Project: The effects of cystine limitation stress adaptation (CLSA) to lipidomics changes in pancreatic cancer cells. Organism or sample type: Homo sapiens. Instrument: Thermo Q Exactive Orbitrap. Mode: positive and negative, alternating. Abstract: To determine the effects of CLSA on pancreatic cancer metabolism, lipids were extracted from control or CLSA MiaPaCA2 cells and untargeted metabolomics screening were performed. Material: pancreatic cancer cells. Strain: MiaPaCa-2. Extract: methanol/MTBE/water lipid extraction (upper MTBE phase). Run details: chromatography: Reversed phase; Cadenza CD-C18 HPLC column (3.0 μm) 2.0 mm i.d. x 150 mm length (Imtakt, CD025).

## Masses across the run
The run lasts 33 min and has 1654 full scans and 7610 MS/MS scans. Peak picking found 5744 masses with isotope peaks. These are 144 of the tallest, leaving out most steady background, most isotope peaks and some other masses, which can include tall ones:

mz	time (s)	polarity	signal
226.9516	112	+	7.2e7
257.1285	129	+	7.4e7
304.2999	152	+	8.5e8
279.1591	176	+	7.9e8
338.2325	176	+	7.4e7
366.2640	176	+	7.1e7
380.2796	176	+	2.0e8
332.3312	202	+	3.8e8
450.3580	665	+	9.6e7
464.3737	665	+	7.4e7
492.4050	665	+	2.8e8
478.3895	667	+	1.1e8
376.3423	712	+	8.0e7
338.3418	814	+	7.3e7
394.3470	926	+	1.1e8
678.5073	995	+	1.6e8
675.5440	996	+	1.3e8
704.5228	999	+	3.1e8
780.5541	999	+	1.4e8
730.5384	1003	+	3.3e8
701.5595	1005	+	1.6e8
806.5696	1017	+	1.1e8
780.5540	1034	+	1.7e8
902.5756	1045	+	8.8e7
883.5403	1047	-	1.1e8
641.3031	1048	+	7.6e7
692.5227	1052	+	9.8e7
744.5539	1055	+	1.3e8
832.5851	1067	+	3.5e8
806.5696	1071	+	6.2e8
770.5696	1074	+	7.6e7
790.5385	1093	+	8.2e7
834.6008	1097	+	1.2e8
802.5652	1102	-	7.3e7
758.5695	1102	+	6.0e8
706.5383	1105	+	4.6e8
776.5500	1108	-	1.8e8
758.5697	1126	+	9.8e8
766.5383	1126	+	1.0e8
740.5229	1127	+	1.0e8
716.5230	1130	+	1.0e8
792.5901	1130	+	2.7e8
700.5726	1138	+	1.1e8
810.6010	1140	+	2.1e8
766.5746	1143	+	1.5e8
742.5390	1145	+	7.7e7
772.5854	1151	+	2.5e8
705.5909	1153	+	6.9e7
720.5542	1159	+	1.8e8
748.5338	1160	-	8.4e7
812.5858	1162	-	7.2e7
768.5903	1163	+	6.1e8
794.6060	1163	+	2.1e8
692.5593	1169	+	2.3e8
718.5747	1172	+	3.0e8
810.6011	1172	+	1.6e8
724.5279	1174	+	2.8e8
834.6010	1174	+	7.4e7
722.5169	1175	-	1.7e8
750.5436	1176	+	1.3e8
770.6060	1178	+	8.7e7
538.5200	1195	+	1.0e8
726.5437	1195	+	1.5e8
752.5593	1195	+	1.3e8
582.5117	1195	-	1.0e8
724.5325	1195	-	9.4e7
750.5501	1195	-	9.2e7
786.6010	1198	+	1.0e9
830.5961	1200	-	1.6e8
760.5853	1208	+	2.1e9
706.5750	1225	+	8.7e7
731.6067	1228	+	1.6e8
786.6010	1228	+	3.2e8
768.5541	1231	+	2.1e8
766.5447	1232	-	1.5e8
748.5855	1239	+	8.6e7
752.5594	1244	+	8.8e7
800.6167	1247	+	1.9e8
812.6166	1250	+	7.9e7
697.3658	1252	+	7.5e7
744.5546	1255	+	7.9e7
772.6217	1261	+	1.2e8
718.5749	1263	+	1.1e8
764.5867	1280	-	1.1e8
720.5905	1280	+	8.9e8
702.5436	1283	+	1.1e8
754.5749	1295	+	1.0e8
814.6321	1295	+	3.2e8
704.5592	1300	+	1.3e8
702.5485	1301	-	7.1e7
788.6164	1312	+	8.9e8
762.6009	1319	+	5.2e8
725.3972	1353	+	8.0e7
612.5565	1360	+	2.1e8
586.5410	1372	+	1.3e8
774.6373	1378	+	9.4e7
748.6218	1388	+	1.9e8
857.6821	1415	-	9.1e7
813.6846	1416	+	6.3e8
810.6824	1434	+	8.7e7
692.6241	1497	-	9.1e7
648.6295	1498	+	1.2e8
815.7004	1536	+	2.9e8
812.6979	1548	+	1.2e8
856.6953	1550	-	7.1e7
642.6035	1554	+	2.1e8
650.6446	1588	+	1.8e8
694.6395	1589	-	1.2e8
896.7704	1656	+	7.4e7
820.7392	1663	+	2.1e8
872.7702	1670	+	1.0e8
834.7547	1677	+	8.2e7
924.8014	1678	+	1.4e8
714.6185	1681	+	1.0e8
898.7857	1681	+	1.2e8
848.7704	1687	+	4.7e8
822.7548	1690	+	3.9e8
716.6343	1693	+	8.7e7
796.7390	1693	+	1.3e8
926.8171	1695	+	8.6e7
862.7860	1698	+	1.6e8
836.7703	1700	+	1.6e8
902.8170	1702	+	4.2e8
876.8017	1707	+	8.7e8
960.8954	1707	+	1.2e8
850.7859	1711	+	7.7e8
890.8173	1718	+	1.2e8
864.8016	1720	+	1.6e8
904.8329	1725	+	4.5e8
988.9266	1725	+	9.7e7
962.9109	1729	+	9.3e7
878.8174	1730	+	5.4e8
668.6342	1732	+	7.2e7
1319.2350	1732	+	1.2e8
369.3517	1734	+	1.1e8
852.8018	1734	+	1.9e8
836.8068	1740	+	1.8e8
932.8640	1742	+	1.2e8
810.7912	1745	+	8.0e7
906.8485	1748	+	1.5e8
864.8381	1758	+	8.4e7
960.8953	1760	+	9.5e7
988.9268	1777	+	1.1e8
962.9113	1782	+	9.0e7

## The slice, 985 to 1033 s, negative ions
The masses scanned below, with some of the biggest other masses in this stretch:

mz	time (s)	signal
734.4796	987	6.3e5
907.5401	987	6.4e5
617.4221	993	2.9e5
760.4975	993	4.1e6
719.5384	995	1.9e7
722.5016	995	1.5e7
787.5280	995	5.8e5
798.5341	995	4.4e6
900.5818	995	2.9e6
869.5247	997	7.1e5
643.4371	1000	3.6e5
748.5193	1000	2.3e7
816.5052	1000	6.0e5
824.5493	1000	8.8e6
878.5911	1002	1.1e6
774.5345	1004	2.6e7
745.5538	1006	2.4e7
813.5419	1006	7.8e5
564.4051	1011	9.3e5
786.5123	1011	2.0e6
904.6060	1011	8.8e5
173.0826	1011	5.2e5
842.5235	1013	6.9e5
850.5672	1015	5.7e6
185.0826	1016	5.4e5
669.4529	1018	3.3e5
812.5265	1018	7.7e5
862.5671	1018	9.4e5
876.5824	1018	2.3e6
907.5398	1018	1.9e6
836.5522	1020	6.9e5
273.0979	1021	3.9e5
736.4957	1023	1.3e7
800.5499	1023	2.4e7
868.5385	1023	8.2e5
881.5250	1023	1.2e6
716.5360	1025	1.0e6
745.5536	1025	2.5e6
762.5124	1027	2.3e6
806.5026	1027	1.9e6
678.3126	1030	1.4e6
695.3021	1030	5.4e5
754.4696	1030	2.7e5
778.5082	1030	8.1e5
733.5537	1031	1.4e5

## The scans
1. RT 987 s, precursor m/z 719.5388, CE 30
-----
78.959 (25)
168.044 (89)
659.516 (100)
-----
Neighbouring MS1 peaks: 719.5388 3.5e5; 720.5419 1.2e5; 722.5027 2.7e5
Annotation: sphingomyelin; SM 32:1;O2; C37H75N2O6P; [M+HCOO]-. Only the total of carbons and double bonds is known.
Fragment ions: m/z 78.959 O3P- | m/z 168.044 C4H11NO4P- | m/z 659.516 C36H72N2O6P- loss of C2H4O2

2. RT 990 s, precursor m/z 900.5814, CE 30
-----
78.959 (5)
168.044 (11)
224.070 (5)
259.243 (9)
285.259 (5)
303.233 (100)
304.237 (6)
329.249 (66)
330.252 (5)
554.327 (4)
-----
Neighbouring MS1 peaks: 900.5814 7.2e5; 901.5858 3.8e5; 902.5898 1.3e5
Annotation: Ion C51H83NO10P-, likely [M+HCOO]- of C50H82NO8P; structure open. Confidence 0.95. Likely class: Glycerophospholipids.
Fragment ions: m/z 78.959 O3P- | m/z 168.044 C4H11NO4P- | m/z 224.070 C7H15NO5P- | m/z 259.243 C19H31- | m/z 285.259 C21H33- | m/z 303.233 C20H31O2- | m/z 329.249 C22H33O2- | m/z 554.327 C29H49NO7P-

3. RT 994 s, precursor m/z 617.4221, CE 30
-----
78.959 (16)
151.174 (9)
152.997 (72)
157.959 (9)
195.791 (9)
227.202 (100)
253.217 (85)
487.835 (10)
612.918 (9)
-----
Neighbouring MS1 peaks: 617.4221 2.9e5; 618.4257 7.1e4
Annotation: phosphatidic acid; PA 14:0_16:1; C33H63O8P; [M-H]-.
Fragment ions: m/z 78.959 O3P- | m/z 152.997 C3H6O5P- | m/z 227.202 C14H27O2- | m/z 253.217 C16H29O2-

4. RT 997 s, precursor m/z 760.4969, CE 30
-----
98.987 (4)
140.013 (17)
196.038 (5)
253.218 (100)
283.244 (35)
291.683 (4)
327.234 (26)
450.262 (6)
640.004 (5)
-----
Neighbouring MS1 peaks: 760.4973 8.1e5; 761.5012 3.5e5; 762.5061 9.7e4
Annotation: Level 3: PE 16:1_22:6 | C43H72NO8P | [M-H]-.
Fragment ions: m/z 140.013 C2H7NO4P- | m/z 196.038 C5H11NO5P- | m/z 253.218 C16H29O2- | m/z 283.244 C21H31- | m/z 327.234 C22H31O2- | m/z 450.262 C21H41NO7P-

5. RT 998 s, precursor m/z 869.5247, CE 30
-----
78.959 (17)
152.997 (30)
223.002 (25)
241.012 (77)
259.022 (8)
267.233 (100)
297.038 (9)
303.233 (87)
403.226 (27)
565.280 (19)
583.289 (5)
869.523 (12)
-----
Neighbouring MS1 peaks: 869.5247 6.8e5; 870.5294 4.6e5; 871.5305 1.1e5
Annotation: Ion C46H78O13P-, likely [M-H]- of C46H79O13P; structure open. Confidence 0.99. Likely class: Glycerophospholipids.
Fragment ions: m/z 78.959 O3P- | m/z 152.997 C3H6O5P- | m/z 223.002 C6H8O7P- | m/z 241.012 C6H10O8P- | m/z 259.022 C6H12O9P- | m/z 267.233 C17H31O2- | m/z 297.038 C9H14O9P- | m/z 303.233 C20H31O2- | m/z 403.226 C20H36O6P- | m/z 565.280 C26H46O11P- | m/z 583.289 C26H48O12P- | m/z 869.523 precursor

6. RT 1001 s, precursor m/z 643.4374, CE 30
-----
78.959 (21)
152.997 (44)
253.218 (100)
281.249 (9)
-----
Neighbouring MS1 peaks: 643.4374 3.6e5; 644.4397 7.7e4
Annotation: phosphatidic acid; PA 16:1_16:1; C35H65O8P; [M-H]-.
Fragment ions: m/z 78.959 O3P- | m/z 152.997 C3H6O5P- | m/z 253.218 C16H29O2- | m/z 281.249 C18H33O2-

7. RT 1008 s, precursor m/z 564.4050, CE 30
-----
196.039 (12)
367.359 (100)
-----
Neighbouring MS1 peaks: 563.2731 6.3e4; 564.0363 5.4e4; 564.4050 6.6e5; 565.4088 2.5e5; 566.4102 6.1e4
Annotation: Level 3: LPE 24:0 | C29H60NO7P | [M-H]-. Branching and the place of the chain on the backbone are not determined.
Fragment ions: m/z 196.039 C5H11NO5P- | m/z 367.359 C24H47O2- loss of C5H12NO5P

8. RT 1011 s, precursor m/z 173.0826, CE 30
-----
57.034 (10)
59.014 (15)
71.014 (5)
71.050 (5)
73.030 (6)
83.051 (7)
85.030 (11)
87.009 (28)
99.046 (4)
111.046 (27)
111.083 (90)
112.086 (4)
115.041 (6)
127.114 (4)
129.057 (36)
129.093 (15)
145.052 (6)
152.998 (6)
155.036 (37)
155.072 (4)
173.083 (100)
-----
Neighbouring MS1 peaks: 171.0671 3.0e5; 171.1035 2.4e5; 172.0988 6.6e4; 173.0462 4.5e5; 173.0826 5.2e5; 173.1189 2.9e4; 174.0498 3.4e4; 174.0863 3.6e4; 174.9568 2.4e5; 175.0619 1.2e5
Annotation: The ion is C8H13O4-. Confidence 0.90.
Fragment ions: m/z 57.034 C3H5O- loss of C5H8O3 | m/z 59.014 C2H3O2- loss of C6H10O2 | m/z 71.014 C3H3O2- loss of C5H10O2 | m/z 71.050 C4H7O- loss of C4H6O3 | m/z 73.030 C3H5O2- loss of C5H8O2 | m/z 83.051 C5H7O- loss of C3H6O3 | m/z 85.030 C4H5O2- loss of C4H8O2 | m/z 87.009 C3H3O3- loss of C5H10O | m/z 99.046 C5H7O2- loss of C3H6O2 | m/z 111.046 C6H7O2- loss of C2H6O2 | m/z 111.083 C7H11O- loss of CH2O3 | m/z 115.041 C5H7O3- loss of C3H6O | m/z 129.057 C6H9O3- loss of C2H4O | m/z 129.093 C7H13O2- loss of CO2 | m/z 155.072 C8H11O3- loss of H2O | m/z 173.083 precursor

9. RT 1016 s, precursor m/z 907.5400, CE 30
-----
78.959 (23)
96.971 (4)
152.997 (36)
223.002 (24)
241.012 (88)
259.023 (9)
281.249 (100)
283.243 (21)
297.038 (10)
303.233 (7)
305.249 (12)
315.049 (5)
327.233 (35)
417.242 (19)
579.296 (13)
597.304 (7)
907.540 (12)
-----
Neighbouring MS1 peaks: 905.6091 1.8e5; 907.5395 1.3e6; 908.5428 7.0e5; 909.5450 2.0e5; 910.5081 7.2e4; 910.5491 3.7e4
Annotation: Fragments are those of a phosphatidylinositol. Mass fits PI 18:1_22:6, C49H81O13P, as [M-H]-. Chain lengths come from the fragments; sn-positions and double-bond positions are open.
Fragment ions: m/z 78.959 O3P- | m/z 96.971 H2O4P- | m/z 152.997 C3H6O5P- | m/z 223.002 C6H8O7P- | m/z 241.012 C6H10O8P- | m/z 259.023 C6H12O9P- | m/z 281.249 C18H33O2- | m/z 283.243 C21H31- | m/z 297.038 C9H14O9P- | m/z 303.233 C20H31O2- | m/z 305.249 C20H33O2- | m/z 315.049 C9H16O10P- | m/z 327.233 C22H31O2- | m/z 417.242 C21H38O6P- | m/z 579.296 C27H48O11P- | m/z 597.304 C27H50O12P- | m/z 907.540 precursor

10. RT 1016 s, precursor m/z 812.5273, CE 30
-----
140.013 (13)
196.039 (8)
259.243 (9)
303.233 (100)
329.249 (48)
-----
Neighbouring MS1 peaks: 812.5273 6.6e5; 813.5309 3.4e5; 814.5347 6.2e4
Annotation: The fragments point to phosphatidylethanolamine: PE 20:4_22:5, C47H76NO8P, [M-H]-. Chain lengths come from the fragments; sn-positions and double-bond positions are open.
Fragment ions: m/z 140.013 C2H7NO4P- | m/z 196.039 C5H11NO5P- | m/z 259.243 C19H31- | m/z 303.233 C20H31O2- | m/z 329.249 C22H33O2-

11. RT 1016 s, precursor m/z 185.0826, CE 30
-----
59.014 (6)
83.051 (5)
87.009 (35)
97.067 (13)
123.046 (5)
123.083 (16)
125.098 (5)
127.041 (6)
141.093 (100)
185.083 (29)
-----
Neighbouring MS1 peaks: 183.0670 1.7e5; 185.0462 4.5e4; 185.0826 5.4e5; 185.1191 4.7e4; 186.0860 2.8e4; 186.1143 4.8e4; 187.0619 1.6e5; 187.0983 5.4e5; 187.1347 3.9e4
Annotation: Ion C9H13O4-, likely [M-H]- of C9H14O4; structure open. Confidence 0.91.
Fragment ions: m/z 59.014 C2H3O2- loss of C7H10O2 | m/z 83.051 C5H7O- loss of C4H6O3 | m/z 87.009 C3H3O3- loss of C6H10O | m/z 97.067 C6H9O- loss of C3H4O3 | m/z 123.046 C7H7O2- loss of C2H6O2 | m/z 127.041 C6H7O3- loss of C3H6O | m/z 141.093 C8H13O2- loss of CO2 | m/z 185.083 precursor

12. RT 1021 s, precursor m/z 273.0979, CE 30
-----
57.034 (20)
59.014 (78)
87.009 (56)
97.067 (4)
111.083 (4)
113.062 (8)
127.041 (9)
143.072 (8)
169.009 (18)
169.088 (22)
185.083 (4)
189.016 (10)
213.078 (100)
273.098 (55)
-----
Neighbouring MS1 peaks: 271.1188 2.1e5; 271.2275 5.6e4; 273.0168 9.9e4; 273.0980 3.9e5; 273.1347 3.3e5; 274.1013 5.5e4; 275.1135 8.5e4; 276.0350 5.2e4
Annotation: The ion is C12H17O7-. Confidence 0.99.
Fragment ions: m/z 57.034 C3H5O- | m/z 59.014 C2H3O2- | m/z 87.009 C3H3O3- loss of C9H14O4 | m/z 97.067 C6H9O- loss of C6H8O6 | m/z 127.041 C6H7O3- loss of C6H10O4 | m/z 143.072 C7H11O3- loss of C5H6O4 | m/z 169.088 C9H13O3- loss of C3H4O4 | m/z 185.083 C9H13O4- loss of C3H4O3 | m/z 213.078 C10H13O5- loss of C2H4O2 | m/z 273.098 precursor

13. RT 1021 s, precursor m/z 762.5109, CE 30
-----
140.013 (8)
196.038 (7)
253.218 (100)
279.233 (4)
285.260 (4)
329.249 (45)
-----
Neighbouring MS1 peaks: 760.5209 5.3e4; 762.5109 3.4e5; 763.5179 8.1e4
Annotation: Lipid: PE 16:1_22:5 (C43H74NO8P, [M-H]-). Chain lengths come from the fragments; sn-positions and double-bond positions are open.
Fragment ions: m/z 140.013 C2H7NO4P- | m/z 196.038 C5H11NO5P- | m/z 253.218 C16H29O2- | m/z 279.233 C18H31O2- | m/z 285.260 C21H33- | m/z 329.249 C22H33O2-

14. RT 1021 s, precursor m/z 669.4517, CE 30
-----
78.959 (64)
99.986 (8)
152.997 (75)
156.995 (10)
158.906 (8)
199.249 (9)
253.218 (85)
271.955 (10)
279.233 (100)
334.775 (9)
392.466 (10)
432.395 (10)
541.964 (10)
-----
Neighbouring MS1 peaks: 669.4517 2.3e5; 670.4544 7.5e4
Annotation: [M-H]- of PA 16:1_18:2, C37H67O8P (rule-based lipid annotation). Chain lengths come from the fragments; sn-positions and double-bond positions are open.
Fragment ions: m/z 78.959 O3P- | m/z 152.997 C3H6O5P- | m/z 253.218 C16H29O2- | m/z 279.233 C18H31O2-

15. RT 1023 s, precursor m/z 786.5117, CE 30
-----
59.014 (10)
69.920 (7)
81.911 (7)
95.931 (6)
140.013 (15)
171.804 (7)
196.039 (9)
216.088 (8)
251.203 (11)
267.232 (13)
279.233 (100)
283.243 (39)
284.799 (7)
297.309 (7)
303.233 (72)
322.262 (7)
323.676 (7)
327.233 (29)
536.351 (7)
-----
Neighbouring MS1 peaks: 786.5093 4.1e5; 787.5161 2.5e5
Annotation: PE 40:8, C45H74NO8P, [M-H]-; phosphatidylethanolamine by its class-specific fragments.
Fragment ions: m/z 59.014 C2H3O2- | m/z 140.013 C2H7NO4P- | m/z 196.039 C5H11NO5P- | m/z 216.088 C9H14NO5- | m/z 251.203 C16H27O2- | m/z 267.232 C17H31O2- | m/z 279.233 C18H31O2- | m/z 283.243 C21H31- | m/z 303.233 C20H31O2- | m/z 327.233 C22H31O2- | m/z 536.351 C30H51NO5P-

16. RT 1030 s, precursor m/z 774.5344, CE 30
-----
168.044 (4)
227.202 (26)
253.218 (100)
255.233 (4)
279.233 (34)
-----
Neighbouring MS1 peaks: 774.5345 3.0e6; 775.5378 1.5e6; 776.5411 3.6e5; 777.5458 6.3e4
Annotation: [M+HCOO]- of PC 32:2, C40H76NO8P. Confidence 0.94.
Fragment ions: m/z 168.044 C4H11NO4P- | m/z 227.202 C14H27O2- | m/z 253.218 C16H29O2- | m/z 255.233 C16H31O2- | m/z 279.233 C18H31O2-

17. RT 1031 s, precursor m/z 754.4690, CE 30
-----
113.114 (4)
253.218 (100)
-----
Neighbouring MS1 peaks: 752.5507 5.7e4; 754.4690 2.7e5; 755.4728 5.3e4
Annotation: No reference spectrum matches. Tentative formulas, best first: C47H64NO7- 0.65. Top candidate: [M-H]- of C47H65NO7.

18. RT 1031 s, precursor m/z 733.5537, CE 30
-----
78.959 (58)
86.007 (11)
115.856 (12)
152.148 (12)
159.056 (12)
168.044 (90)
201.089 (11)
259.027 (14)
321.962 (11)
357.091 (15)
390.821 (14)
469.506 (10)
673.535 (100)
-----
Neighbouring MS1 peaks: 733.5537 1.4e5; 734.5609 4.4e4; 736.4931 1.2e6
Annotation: SM 33:1;O2, C38H77N2O6P, [M+HCOO]-; sphingomyelin by its class-specific fragments.
Fragment ions: m/z 78.959 O3P- | m/z 159.056 C9H7N2O- | m/z 168.044 C4H11NO4P- | m/z 201.089 C8H13N2O4-

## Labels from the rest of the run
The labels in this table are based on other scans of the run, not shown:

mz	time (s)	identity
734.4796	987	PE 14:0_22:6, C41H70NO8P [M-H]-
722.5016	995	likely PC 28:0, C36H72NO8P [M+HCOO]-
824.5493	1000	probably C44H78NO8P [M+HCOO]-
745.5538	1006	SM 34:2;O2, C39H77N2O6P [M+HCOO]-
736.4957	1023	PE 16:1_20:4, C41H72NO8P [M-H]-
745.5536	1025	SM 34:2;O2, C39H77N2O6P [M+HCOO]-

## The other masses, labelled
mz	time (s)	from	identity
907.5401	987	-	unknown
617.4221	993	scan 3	PA 14:0_16:1, C33H63O8P [M-H]-
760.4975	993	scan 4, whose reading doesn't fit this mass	unknown
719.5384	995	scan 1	SM 32:1;O2, C37H75N2O6P [M+HCOO]-
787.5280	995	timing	probably [M+HCOO+HCOONa]- of the molecule that gives 719.5384 (SM 32:1;O2)
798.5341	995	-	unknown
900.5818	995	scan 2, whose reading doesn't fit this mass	unknown
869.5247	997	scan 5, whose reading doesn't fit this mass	unknown
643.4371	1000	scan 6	PA 16:1_16:1, C35H65O8P [M-H]-
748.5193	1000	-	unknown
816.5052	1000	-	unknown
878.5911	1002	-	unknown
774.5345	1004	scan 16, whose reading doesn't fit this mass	unknown
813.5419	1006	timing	probably [M+HCOO+HCOONa]- of the molecule that gives 745.5538 (SM 34:2;O2)
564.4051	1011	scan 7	LPE 24:0, C29H60NO7P [M-H]-
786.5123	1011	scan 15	PE 40:8, C45H74NO8P [M-H]-
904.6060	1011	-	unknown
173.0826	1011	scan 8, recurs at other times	C8H13O4- (perhaps background, or a peak's tail)
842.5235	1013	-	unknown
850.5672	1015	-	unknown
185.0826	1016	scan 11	probably C9H14O4 [M-H]-
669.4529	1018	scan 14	PA 16:1_18:2, C37H67O8P [M-H]-
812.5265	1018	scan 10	PE 20:4_22:5, C47H76NO8P [M-H]-
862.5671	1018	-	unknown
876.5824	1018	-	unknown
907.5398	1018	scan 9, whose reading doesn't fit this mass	unknown
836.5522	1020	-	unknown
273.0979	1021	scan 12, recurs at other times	C12H17O7- (perhaps background, or a peak's tail)
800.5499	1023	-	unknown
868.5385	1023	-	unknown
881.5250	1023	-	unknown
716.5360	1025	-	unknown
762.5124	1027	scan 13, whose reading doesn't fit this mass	unknown
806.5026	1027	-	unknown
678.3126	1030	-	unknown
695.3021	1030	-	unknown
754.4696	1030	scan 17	unknown
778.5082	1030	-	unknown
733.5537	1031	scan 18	SM 33:1;O2, C38H77N2O6P [M+HCOO]-

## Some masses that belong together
- At 995 s, 2 masses probably come from one molecule, SM 32:1;O2 (C37H75N2O6P): 719.5384 [M+HCOO]- and 787.5280 [M+HCOO+HCOONa]-.
- At 1006 s, 2 masses probably come from one molecule, SM 34:2;O2 (C39H77N2O6P): 745.5538 [M+HCOO]- and 813.5419 [M+HCOO+HCOONa]-.